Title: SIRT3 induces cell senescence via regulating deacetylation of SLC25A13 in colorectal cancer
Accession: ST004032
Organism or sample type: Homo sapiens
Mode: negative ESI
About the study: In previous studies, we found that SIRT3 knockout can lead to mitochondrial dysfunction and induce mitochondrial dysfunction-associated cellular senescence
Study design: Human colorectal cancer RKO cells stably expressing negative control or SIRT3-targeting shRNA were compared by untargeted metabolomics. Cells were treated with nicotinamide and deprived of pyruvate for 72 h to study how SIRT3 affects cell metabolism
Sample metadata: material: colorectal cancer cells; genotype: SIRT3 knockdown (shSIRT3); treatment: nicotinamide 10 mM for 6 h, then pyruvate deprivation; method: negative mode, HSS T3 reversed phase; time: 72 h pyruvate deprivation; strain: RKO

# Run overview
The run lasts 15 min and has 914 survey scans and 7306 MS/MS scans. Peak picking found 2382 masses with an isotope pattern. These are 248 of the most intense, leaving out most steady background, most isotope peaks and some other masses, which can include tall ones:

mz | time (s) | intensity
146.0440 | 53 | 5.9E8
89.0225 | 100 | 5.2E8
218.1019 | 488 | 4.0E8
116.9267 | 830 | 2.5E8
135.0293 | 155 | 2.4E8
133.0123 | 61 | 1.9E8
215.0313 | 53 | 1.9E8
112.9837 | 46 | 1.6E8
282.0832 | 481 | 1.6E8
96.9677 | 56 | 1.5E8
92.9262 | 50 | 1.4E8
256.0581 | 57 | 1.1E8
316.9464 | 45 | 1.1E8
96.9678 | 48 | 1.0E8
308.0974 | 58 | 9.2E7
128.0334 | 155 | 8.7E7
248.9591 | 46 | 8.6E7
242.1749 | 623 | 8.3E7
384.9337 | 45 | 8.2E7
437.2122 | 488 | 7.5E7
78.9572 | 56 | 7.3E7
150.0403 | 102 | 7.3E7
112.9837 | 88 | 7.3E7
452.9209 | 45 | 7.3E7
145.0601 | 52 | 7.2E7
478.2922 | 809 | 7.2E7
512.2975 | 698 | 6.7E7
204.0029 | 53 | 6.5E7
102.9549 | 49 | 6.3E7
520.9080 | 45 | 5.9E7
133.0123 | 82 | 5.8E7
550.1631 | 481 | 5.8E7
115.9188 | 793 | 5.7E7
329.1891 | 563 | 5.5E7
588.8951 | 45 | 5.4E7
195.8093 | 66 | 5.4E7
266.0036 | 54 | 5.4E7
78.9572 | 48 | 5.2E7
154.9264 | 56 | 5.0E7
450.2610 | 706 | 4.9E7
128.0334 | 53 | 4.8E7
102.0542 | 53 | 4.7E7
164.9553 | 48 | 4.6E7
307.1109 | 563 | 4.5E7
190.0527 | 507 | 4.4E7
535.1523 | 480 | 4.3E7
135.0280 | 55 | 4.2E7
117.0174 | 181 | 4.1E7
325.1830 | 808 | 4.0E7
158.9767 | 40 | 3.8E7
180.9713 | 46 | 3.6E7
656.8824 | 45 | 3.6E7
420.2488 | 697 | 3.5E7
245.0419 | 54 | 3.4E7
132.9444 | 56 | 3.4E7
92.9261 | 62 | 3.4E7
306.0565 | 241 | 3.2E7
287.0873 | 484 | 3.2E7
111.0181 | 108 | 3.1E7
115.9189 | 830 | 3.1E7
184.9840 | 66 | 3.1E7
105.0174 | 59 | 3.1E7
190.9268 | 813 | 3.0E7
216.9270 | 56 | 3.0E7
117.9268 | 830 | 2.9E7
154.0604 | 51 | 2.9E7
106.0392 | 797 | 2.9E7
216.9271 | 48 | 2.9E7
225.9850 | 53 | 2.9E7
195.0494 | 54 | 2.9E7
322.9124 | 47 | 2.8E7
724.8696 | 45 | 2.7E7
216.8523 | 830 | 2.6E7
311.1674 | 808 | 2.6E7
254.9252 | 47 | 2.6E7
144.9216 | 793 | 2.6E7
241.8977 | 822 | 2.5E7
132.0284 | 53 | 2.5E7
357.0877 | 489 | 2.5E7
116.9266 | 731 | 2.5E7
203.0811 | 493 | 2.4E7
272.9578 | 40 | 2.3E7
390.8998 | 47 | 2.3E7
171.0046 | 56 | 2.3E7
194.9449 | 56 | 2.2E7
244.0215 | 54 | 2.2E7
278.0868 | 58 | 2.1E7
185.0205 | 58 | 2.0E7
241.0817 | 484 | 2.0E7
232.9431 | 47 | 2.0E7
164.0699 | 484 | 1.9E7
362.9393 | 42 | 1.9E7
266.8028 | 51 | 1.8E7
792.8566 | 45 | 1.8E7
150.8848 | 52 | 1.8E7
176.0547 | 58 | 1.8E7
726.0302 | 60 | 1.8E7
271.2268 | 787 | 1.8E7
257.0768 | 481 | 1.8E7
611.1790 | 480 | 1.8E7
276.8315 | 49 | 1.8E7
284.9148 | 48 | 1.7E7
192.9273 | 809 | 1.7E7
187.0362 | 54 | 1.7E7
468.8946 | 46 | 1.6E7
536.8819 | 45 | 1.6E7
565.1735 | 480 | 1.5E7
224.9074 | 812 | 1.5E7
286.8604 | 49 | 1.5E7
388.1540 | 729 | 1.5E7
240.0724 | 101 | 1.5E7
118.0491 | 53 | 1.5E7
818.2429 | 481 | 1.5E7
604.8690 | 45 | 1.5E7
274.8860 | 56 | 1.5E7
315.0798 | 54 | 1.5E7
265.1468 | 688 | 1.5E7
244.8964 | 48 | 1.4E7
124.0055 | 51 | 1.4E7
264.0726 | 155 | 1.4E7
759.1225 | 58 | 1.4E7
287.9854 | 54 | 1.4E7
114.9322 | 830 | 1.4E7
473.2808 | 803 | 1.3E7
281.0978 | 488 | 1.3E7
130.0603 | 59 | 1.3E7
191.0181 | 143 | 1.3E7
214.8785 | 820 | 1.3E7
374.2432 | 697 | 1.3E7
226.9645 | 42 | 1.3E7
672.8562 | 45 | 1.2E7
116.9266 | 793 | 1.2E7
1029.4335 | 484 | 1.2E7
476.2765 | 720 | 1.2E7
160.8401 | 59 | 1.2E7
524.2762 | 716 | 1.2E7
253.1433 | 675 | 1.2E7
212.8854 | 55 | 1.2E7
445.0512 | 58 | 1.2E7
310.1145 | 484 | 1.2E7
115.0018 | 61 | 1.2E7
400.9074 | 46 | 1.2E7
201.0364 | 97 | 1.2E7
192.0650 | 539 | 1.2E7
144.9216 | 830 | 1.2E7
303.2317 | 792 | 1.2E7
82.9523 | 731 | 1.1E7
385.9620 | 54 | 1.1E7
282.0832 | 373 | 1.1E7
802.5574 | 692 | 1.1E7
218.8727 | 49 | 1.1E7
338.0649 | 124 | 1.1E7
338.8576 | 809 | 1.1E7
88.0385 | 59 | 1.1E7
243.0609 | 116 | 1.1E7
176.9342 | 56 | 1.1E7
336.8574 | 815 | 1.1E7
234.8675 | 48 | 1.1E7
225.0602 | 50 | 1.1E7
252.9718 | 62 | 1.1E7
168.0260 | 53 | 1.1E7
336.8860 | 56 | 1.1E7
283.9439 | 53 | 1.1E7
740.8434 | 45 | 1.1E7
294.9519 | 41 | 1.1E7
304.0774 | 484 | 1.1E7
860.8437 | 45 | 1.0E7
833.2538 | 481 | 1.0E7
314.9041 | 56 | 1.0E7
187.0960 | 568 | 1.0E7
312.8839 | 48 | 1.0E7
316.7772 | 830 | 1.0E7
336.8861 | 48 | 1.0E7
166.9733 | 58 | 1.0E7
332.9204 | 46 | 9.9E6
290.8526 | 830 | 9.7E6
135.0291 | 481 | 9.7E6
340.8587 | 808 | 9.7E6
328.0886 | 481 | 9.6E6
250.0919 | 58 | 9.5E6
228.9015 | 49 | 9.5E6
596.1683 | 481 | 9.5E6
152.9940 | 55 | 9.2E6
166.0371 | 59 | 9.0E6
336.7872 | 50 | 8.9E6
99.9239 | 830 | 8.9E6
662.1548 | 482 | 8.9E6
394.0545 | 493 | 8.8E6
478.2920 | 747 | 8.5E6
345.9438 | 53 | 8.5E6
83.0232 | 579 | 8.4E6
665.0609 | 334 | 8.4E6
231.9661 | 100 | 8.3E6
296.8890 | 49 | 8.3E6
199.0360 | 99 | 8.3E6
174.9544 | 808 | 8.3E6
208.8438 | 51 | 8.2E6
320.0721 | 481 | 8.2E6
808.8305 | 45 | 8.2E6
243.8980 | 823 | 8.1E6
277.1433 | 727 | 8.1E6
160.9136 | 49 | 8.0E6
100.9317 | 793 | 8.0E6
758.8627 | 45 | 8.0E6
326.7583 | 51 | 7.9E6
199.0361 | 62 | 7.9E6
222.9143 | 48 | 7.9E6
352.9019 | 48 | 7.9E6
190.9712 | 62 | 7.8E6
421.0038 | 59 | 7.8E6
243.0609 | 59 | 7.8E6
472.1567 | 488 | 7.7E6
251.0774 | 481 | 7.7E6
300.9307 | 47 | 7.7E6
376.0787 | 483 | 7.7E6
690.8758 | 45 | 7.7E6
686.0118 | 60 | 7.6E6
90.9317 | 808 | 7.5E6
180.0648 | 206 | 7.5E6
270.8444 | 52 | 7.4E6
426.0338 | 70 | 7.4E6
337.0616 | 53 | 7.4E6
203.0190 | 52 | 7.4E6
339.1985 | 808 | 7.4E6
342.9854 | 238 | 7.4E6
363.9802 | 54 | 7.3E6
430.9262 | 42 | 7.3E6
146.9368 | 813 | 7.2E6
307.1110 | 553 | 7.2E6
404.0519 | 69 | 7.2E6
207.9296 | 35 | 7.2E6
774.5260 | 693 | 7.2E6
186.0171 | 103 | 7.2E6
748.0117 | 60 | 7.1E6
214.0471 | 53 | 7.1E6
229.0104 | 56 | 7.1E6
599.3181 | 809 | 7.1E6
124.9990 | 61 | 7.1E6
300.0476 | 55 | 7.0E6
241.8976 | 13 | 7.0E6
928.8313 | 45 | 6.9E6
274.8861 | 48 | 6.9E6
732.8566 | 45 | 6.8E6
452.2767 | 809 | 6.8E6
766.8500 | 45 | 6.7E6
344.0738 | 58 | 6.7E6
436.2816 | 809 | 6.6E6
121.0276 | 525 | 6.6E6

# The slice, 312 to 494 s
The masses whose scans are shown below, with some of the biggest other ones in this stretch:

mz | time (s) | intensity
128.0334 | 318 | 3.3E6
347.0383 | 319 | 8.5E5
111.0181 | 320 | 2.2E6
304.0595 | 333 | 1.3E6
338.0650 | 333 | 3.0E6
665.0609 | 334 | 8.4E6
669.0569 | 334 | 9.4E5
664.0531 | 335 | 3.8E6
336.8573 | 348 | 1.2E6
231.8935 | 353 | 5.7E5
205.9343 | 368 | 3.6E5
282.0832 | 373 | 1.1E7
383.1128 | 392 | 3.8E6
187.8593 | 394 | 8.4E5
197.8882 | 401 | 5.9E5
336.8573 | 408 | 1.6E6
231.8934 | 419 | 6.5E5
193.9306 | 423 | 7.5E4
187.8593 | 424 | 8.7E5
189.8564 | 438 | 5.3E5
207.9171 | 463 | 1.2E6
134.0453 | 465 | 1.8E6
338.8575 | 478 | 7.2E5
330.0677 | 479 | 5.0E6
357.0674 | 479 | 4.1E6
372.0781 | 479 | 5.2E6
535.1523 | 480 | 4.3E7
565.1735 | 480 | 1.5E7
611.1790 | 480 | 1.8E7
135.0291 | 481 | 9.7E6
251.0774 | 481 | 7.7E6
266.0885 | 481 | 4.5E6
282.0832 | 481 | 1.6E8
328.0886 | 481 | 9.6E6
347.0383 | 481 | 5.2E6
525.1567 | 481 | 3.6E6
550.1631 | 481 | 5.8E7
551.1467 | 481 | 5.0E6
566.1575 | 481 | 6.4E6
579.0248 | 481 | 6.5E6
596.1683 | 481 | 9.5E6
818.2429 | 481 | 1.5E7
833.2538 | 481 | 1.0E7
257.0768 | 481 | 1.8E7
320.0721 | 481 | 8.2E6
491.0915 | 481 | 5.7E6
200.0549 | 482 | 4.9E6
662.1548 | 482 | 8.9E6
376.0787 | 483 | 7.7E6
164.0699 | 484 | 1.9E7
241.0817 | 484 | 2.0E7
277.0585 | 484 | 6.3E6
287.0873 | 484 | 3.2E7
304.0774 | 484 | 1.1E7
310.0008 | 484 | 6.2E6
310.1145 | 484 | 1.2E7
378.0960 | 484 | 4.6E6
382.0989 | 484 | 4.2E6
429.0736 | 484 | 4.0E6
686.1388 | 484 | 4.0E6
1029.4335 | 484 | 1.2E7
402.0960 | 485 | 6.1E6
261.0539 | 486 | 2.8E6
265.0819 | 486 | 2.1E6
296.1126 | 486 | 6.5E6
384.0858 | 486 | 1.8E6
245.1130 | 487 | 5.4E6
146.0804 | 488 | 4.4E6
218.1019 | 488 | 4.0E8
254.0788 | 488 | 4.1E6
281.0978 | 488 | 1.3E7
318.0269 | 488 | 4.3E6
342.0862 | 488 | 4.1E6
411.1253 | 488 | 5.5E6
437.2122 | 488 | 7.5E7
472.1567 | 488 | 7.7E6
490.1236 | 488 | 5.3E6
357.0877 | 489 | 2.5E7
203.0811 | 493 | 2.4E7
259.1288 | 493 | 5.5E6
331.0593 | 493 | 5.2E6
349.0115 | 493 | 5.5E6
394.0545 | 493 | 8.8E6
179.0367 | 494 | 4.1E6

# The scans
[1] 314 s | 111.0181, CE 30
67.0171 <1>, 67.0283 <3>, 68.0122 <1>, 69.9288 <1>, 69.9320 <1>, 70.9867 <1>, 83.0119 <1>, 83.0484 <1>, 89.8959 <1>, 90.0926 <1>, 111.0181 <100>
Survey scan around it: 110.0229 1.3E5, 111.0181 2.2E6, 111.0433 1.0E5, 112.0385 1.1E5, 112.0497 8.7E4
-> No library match. No formula scored well. Mass differences fit HNCO to 68.0122, CO2 to 67.0283.

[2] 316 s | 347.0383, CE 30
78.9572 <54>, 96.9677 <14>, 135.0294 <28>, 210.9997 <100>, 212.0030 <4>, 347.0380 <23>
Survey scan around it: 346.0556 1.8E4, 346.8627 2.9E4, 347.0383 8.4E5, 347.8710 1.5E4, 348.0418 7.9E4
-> Ion formula C10H12N4O8P-; adduct and structure open.
Assigned peaks:
- 135.0294 = C4H7O5-
- 210.9997 = C5H8O7P-
- 347.0380 = C10H12N4O8P- (precursor)

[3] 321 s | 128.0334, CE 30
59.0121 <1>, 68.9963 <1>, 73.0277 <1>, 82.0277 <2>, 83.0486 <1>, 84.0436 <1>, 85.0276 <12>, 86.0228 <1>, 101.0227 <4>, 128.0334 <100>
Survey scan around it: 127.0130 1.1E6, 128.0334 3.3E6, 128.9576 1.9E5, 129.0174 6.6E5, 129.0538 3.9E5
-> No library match. No formula scored well. Mass differences fit HCN to 101.0227, HNCO to 85.0276, CH2O2 to 82.0277.

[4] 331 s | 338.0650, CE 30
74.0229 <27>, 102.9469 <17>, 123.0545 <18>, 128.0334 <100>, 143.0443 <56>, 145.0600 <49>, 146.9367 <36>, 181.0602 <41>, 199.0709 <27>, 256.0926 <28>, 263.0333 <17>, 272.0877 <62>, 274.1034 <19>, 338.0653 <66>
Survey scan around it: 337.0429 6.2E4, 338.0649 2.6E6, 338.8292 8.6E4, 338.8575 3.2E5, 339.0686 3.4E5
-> Ion C10H16N3O8S-, likely [M-H]- of C10H17N3O8S; structure open.
Assigned peaks:
- 145.0600 = C5H9N2O3-
- 181.0602 = C8H9N2O3-
- 199.0709 = C8H11N2O4-
- 256.0926 = C10H14N3O5-
- 263.0333 = C8H11N2O6S-
- 272.0877 = C10H14N3O6-
- 274.1034 = C10H16N3O6-
- 338.0653 = C10H16N3O8S- (precursor)
Ranked candidates for C10H17N3O8S [M-H]-:
- NC(CCC(=O)NC(CS(=O)O)C(=O)NCC(=O)O)C(=O)O 57%
- not listed 43%

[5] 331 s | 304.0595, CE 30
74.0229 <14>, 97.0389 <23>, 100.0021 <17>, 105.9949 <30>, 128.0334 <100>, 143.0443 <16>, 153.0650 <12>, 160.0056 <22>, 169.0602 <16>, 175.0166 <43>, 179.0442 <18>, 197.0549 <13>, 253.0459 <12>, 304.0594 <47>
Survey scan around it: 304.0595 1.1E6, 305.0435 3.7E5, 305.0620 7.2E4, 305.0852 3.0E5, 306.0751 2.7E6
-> Tentative composition C10H14N3O6S-.

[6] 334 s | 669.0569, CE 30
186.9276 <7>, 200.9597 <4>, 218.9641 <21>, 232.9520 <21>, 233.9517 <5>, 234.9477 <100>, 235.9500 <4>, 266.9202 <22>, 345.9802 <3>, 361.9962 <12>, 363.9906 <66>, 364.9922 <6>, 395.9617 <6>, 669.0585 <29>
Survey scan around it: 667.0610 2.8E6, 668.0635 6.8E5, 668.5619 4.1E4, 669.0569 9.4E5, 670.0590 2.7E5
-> Reads as inorganic or metal-containing ion.

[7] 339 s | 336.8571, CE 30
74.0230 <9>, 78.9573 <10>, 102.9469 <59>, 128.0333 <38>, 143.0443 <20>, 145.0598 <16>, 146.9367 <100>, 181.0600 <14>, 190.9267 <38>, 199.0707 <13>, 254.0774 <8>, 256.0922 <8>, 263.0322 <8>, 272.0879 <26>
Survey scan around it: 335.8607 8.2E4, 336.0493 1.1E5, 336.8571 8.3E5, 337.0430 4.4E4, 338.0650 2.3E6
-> Reads as inorganic or metal-containing ion. This scan alone may not settle the call.

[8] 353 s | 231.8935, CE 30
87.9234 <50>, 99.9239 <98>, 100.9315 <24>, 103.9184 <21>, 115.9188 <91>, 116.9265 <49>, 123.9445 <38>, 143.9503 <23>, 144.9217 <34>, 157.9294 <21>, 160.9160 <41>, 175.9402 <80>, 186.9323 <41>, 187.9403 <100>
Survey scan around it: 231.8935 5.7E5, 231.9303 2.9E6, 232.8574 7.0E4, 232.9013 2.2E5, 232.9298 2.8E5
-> Reads as inorganic or metal-containing ion. The spectrum may be mixed.

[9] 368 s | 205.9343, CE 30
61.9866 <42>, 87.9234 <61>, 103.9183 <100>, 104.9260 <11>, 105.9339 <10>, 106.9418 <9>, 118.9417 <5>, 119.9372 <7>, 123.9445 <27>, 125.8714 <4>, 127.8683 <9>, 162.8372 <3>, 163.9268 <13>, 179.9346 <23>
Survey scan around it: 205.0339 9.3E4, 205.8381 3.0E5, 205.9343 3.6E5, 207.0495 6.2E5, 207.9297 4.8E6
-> Reads as inorganic or metal-containing ion. The spectrum may be mixed.

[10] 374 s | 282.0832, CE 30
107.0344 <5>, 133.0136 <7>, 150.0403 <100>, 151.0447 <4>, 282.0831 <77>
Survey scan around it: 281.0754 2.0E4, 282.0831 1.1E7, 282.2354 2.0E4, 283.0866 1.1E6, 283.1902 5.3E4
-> Ion formula C10H12N5O5-; adduct and structure open.
Assigned peaks:
- 107.0344 = C3H7O4-
- 133.0136 = C4H5O5-
- 282.0831 = C10H12N5O5- (precursor)

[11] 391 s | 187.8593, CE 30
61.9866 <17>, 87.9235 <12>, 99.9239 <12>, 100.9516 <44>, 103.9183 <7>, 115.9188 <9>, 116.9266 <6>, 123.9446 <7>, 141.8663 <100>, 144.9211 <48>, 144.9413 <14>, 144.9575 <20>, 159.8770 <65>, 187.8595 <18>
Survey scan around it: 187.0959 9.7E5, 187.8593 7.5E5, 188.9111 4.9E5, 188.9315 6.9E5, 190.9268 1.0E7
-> Reads as inorganic or metal-containing ion. The spectrum may be mixed.

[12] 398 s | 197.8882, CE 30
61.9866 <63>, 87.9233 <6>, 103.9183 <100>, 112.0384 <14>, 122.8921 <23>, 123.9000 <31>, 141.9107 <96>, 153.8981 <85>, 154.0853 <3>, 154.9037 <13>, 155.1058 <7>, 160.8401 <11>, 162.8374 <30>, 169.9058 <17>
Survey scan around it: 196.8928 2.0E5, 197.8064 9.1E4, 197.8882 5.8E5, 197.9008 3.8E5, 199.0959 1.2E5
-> Reads as inorganic or metal-containing ion. The spectrum may be mixed.

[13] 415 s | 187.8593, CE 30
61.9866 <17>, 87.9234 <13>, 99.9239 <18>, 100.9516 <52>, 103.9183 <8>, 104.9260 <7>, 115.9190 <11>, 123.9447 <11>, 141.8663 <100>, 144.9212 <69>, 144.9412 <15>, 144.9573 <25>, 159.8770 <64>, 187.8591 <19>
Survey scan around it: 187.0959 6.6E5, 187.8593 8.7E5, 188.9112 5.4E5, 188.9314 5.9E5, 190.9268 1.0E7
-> Reads as inorganic or metal-containing ion. The spectrum may be mixed.

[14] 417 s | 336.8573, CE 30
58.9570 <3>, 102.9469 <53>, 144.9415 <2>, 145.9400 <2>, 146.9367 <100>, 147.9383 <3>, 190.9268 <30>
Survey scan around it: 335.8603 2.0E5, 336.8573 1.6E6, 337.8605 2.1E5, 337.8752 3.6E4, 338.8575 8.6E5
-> Reads as inorganic or metal-containing ion.

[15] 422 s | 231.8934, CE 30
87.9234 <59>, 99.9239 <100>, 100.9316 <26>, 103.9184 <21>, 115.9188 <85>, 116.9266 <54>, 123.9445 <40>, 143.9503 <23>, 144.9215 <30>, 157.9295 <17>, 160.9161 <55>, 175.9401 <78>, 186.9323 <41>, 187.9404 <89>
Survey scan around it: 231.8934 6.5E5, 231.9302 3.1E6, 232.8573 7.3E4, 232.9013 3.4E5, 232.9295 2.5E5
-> Reads as inorganic or metal-containing ion. The spectrum may be mixed.

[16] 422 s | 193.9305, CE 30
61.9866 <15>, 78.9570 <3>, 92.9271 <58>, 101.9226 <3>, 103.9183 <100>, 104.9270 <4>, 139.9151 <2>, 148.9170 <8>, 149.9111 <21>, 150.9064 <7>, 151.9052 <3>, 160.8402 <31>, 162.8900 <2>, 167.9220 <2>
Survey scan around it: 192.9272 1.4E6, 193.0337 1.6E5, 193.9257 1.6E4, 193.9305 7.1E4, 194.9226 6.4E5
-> Reads as inorganic or metal-containing ion.

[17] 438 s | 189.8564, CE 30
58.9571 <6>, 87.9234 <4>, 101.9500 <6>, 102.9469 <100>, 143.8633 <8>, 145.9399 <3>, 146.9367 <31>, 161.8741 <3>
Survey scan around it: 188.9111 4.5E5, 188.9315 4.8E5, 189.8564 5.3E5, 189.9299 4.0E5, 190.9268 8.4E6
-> Reads as inorganic or metal-containing ion.

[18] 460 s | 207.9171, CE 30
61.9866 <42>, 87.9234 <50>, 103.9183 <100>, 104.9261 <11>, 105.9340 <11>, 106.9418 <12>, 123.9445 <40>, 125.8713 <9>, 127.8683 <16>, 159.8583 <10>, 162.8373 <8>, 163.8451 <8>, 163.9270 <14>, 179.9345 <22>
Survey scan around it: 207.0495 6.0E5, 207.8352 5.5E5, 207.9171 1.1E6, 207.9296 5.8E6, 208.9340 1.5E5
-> Reads as inorganic or metal-containing ion. This scan alone may not settle the call. The spectrum may be mixed.

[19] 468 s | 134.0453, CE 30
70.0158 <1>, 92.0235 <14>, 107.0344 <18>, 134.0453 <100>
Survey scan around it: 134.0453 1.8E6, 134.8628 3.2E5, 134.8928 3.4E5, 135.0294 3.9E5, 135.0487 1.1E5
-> Ion formula C4H8NO4-; adduct and structure open.
Assigned peaks:
- 107.0344 = C3H7O4-
- 134.0453 = C4H8NO4- (precursor)
Ranked candidates:
- Lactamide, CC(O)C(N)=O as [M+HCOO]- 11%
- 4-Hydroxy-threonine, NC(C(=O)O)C(O)CO as [M-H]- 3%
- 2-amino-2,3,4-trihydroxybutanal, NC(O)(C=O)C(O)CO as [M-H]- 3%
- not listed 83%

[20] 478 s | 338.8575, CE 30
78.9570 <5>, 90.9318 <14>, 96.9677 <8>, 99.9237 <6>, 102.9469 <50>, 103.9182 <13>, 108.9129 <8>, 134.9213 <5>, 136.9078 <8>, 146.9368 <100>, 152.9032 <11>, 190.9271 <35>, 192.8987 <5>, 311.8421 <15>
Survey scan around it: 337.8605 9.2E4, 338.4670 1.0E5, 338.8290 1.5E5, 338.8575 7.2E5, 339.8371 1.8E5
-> Reads as inorganic or metal-containing ion.

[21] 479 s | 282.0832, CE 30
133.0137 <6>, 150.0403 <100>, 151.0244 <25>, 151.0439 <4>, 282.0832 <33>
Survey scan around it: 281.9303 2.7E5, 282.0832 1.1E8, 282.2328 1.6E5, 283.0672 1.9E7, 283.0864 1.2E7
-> Ion C10H12N5O5-, likely [M-H]- of C10H13N5O5; structure open.
Assigned peaks:
- 133.0137 = C4H5O5-
- 151.0244 = C5H3N4O2-
- 282.0832 = C10H12N5O5- (precursor)

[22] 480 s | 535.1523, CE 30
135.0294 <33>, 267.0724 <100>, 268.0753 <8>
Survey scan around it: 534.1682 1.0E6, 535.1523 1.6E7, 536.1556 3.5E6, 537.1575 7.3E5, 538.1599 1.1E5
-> Ion formula C20H23N8O10-; adduct and structure open.
Assigned peaks:
- 135.0294 = C4H7O5-

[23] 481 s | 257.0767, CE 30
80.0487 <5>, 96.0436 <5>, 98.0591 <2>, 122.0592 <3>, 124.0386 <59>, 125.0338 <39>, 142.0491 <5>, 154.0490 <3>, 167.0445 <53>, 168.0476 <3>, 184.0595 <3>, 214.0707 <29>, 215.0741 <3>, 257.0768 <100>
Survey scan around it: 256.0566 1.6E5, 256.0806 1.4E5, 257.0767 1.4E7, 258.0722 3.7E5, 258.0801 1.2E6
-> Ion formula C10H13N2O6-; adduct and structure open. Another ion of the same compound would help confirm this.

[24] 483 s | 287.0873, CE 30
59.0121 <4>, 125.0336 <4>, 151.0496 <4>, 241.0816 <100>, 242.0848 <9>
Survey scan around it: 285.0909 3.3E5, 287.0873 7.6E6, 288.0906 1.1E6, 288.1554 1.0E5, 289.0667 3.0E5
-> Ion formula C11H15N2O7-; adduct and structure open.
Assigned peaks:
- 241.0816 = C10H13N2O5-

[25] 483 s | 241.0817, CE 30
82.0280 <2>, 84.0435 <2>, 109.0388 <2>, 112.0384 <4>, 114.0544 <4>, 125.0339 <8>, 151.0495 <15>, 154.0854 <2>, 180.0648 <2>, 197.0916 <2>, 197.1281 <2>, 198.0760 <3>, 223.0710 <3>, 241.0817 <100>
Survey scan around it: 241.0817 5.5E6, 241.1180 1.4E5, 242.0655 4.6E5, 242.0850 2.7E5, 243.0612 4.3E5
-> Comes out with scan 24, and the two masses fit one molecule, C10H14N2O5, as [M+HCOO]- there and [M-H]- here. Tentatively Thymidine, Cc1cn(C2CC(O)C(CO)O2)c(=O)[nH]c1=O (C10H14N2O5, [M-H]-). This scan alone may not settle the call.
Assigned peaks:
- 114.0544 = C5H8NO2-
- 151.0495 = C7H7N2O2-
- 180.0648 = C9H10NO3-
- 197.0916 = C9H13N2O3-
- 198.0760 = C9H12NO4-
- 223.0710 = C10H11N2O4-
- 241.0817 = C10H13N2O5- (precursor)
Ranked candidates for C10H14N2O5 [M-H]-:
- Thymidine, Cc1cn(C2CC(O)C(CO)O2)c(=O)[nH]c1=O 50%
- CC=C1C(=O)NC(=O)N1C1CC(O)C(CO)O1 17%
- Cc1cn(C2CC(O)(CO)CO2)c(=O)[nH]c1=O 5%
- Cc1cn(C2OCC(O)C2CO)c(=O)nc1O 3%
- not listed 25%

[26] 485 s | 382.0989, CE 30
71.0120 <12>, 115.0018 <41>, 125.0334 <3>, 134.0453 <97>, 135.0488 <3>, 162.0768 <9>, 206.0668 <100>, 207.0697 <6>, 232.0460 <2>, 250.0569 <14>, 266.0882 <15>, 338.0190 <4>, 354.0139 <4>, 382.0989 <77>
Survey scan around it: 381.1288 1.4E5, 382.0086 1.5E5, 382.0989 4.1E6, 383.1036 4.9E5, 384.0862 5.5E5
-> S-N6-succinyladenosine, C14H17N5O8, [M-H]-, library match (level 2). SMILES O=C(O)CC(Nc1ncnc2c1ncn2C1OC(CO)C(O)C1O)C(=O)O.
Assigned peaks:
- 134.0453 = C4H8NO4-
- 206.0668 = C8H8N5O2-
- 232.0460 = C9H6N5O3-
- 250.0569 = C9H8N5O4- from *n1cnc2c(NC(CC(=O)O)C(=O)O)ncnc21
- 266.0882 = C10H12N5O4- from *Nc1ncnc2c1ncn2C1OC(CO)C(O)C1O
- 382.0989 = C14H16N5O8- (precursor)

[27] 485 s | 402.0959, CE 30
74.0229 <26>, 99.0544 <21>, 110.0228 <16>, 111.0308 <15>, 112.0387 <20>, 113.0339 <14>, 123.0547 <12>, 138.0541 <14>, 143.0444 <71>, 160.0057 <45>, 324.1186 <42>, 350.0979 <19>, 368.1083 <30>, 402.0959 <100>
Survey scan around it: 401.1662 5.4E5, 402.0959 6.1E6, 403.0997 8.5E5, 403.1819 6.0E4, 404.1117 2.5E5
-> Ion C15H20N3O8S-, likely [M-H]- of C15H21N3O8S; structure open.
Assigned peaks:
- 123.0547 = C6H7N2O-
- 143.0444 = C5H7N2O3-
- 160.0057 = C5H6NO3S-
- 324.1186 = C14H18N3O6-
- 350.0979 = C15H16N3O7-
- 368.1083 = C15H18N3O8-
- 402.0959 = C15H20N3O8S- (precursor)

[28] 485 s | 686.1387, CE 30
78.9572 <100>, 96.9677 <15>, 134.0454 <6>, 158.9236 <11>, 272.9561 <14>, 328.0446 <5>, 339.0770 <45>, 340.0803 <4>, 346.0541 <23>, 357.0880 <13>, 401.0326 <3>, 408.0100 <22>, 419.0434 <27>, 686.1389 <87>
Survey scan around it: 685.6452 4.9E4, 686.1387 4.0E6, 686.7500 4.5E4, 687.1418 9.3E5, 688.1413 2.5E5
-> Level 2: 3'-Dephosphocoenzyme A | C21H35N7O13P2S | [M-H]- | CC(C)(COP(=O)(O)OP(=O)(O)OCC1OC(n2cnc3c(N)ncnc32)C(O)C1O)C(O)C(=O)NCCC(=O)NCCS

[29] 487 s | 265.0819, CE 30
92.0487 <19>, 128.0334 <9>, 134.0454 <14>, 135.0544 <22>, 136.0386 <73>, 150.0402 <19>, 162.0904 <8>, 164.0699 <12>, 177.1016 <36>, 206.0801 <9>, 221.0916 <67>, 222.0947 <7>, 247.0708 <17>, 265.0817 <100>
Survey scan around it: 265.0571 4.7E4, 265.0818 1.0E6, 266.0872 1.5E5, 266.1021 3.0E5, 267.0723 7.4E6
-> C12H14N2O5, seen as [M-H]-; assigned to Aminobenzoyl-glutamate, Nc1ccc(C(=O)NC(CCC(=O)O)C(=O)O)cc1. Class: Carboxylic acids and derivatives.
Assigned peaks:
- 134.0454 = C4H8NO4-
- 136.0386 = C7H6NO2-
- 150.0402 = C4H8NO5-
- 162.0904 = C10H12NO-
- 164.0699 = C9H10NO2-
- 177.1016 = C10H13N2O-
- 206.0801 = C11H12NO3-
- 221.0916 = C11H13N2O3-
- 247.0708 = C12H11N2O4-
- 265.0817 = C12H13N2O5- (precursor)
Ranked candidates for C12H14N2O5 [M-H]-:
- Aminobenzoyl-glutamate, Nc1ccc(C(=O)NC(CCC(=O)O)C(=O)O)cc1 93%
- not listed 7%

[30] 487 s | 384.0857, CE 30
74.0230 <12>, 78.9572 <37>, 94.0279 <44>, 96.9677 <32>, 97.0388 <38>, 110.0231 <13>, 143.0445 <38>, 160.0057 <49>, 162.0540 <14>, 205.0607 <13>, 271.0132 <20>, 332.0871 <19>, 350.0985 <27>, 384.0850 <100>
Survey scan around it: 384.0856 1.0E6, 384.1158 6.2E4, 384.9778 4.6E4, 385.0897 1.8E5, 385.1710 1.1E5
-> Appears at about the same time as scan 27, and together they fit one molecule, C15H21N3O8S, as [M-H]- there and [M-H-H2O]- here. So this ion is probably C15H18N3O7S-.

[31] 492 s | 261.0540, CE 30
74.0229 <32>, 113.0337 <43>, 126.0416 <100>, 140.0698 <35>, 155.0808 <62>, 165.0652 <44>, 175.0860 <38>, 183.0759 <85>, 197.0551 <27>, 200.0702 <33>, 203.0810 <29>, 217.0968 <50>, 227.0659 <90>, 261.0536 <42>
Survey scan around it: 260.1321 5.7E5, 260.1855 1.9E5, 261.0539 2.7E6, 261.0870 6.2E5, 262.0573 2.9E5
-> Ion formula C9H13N2O5S-; adduct and structure open. This scan alone may not settle the call.

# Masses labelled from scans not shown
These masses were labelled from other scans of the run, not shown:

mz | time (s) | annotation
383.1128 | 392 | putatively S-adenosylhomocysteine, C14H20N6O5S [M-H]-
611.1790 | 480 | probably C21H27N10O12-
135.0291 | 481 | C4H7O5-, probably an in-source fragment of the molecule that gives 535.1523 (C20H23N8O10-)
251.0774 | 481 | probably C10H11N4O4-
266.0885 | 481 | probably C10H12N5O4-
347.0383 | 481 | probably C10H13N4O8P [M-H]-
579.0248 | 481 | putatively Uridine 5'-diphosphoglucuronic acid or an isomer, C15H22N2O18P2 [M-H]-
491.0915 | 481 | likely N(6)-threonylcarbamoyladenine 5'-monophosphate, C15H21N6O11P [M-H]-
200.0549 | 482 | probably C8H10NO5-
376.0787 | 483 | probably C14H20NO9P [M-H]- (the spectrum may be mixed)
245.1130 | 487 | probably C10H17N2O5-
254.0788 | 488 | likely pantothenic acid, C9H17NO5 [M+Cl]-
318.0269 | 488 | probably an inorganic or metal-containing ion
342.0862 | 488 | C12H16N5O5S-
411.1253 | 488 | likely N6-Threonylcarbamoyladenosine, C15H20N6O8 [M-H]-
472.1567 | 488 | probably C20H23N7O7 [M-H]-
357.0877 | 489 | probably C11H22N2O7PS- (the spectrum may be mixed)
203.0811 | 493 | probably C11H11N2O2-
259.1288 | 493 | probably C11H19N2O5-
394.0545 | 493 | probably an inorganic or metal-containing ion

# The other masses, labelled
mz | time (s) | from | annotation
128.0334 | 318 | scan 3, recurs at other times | unknown (perhaps background, or a peak's tail)
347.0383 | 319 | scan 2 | C10H12N4O8P-
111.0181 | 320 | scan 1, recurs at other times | unknown (perhaps background, or a peak's tail)
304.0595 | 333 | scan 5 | tentatively C10H14N3O6S-
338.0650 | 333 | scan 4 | probably C10H17N3O8S [M-H]-
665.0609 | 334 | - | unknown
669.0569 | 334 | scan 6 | probably an inorganic or metal-containing ion
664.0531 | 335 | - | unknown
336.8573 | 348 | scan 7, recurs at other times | probably an inorganic or metal-containing ion (perhaps background, or a peak's tail)
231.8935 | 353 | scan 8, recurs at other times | probably an inorganic or metal-containing ion (perhaps background, or a peak's tail)
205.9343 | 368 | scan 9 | probably an inorganic or metal-containing ion
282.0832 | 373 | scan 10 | C10H12N5O5-
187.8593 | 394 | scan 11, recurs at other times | probably an inorganic or metal-containing ion (perhaps background, or a peak's tail)
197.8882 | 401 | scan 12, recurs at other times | probably an inorganic or metal-containing ion (perhaps background, or a peak's tail)
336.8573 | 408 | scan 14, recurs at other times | probably an inorganic or metal-containing ion (perhaps background, or a peak's tail)
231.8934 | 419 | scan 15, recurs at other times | probably an inorganic or metal-containing ion (perhaps background, or a peak's tail)
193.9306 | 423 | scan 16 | probably an inorganic or metal-containing ion
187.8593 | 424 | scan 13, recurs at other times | probably an inorganic or metal-containing ion (perhaps background, or a peak's tail)
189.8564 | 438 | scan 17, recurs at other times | probably an inorganic or metal-containing ion (perhaps background, or a peak's tail)
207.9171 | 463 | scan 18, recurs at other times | probably an inorganic or metal-containing ion (perhaps background, or a peak's tail)
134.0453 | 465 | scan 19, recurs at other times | C4H8NO4- (perhaps background, or a peak's tail)
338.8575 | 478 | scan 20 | probably an inorganic or metal-containing ion
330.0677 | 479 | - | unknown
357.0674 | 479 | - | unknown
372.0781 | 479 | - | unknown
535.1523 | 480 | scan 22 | C20H23N8O10-
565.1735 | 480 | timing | probably [2M-H]- of the molecule that gives 282.0832 (C10H13N5O5)
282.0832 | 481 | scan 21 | probably C10H13N5O5 [M-H]-
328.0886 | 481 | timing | probably [M+HCOO]- of the molecule that gives 282.0832 (C10H13N5O5)
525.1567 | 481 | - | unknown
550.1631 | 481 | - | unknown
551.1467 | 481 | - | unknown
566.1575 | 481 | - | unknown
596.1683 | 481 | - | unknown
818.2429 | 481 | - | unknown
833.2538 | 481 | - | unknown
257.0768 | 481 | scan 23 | probably C10H13N2O6-
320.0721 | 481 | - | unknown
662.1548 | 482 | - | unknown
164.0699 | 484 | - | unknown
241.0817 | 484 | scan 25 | tentatively Thymidine, C10H14N2O5 [M-H]-
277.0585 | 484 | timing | probably [M+Cl]- of the molecule that gives 241.0817 (tentatively Thymidine)
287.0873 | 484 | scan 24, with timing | probably [M+HCOO]- of the molecule that gives 241.0817 (tentatively Thymidine)
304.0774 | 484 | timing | probably [M+NO3]- of the molecule that gives 241.0817 (tentatively Thymidine)
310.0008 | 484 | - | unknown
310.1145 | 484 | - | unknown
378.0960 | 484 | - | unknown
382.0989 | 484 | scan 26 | putatively S-N6-succinyladenosine, C14H17N5O8 [M-H]-
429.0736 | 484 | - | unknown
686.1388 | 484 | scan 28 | putatively 3'-Dephosphocoenzyme A, C21H35N7O13P2S [M-H]-
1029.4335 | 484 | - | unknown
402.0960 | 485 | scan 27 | probably C15H21N3O8S [M-H]-
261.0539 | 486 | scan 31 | probably C9H13N2O5S-
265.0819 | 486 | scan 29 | Aminobenzoyl-glutamate, C12H14N2O5 [M-H]-
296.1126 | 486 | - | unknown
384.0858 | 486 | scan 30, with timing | probably [M-H-H2O]- of the molecule that gives 402.0960 (C15H21N3O8S)
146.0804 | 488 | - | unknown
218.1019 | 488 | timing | probably [M-H]- of the molecule that gives 254.0788 (likely pantothenic acid)
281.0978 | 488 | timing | probably [M+NO3]- of the molecule that gives 254.0788 (likely pantothenic acid)
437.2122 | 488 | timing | probably [2M-H]- of the molecule that gives 254.0788 (likely pantothenic acid)
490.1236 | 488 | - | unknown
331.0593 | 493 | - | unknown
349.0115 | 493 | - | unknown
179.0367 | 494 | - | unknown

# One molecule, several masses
- At 481 s, 3 masses probably come from one molecule, C10H13N5O5: 282.0832 [M-H]-, 328.0886 [M+HCOO]- and 565.1735 [2M-H]-.
- At 484 s, 4 masses probably come from one molecule, tentatively Thymidine (C10H14N2O5): 241.0817 [M-H]-, 287.0873 [M+HCOO]-, 277.0585 [M+Cl]- and 304.0774 [M+NO3]-.
- At 485 s, 2 masses probably come from one molecule, C15H21N3O8S: 402.0960 [M-H]- and 384.0858 [M-H-H2O]-.
- At 488 s, 4 masses probably come from one molecule, likely pantothenic acid (C9H17NO5): 254.0788 [M+Cl]-, 218.1019 [M-H]-, 281.0978 [M+NO3]- and 437.2122 [2M-H]-.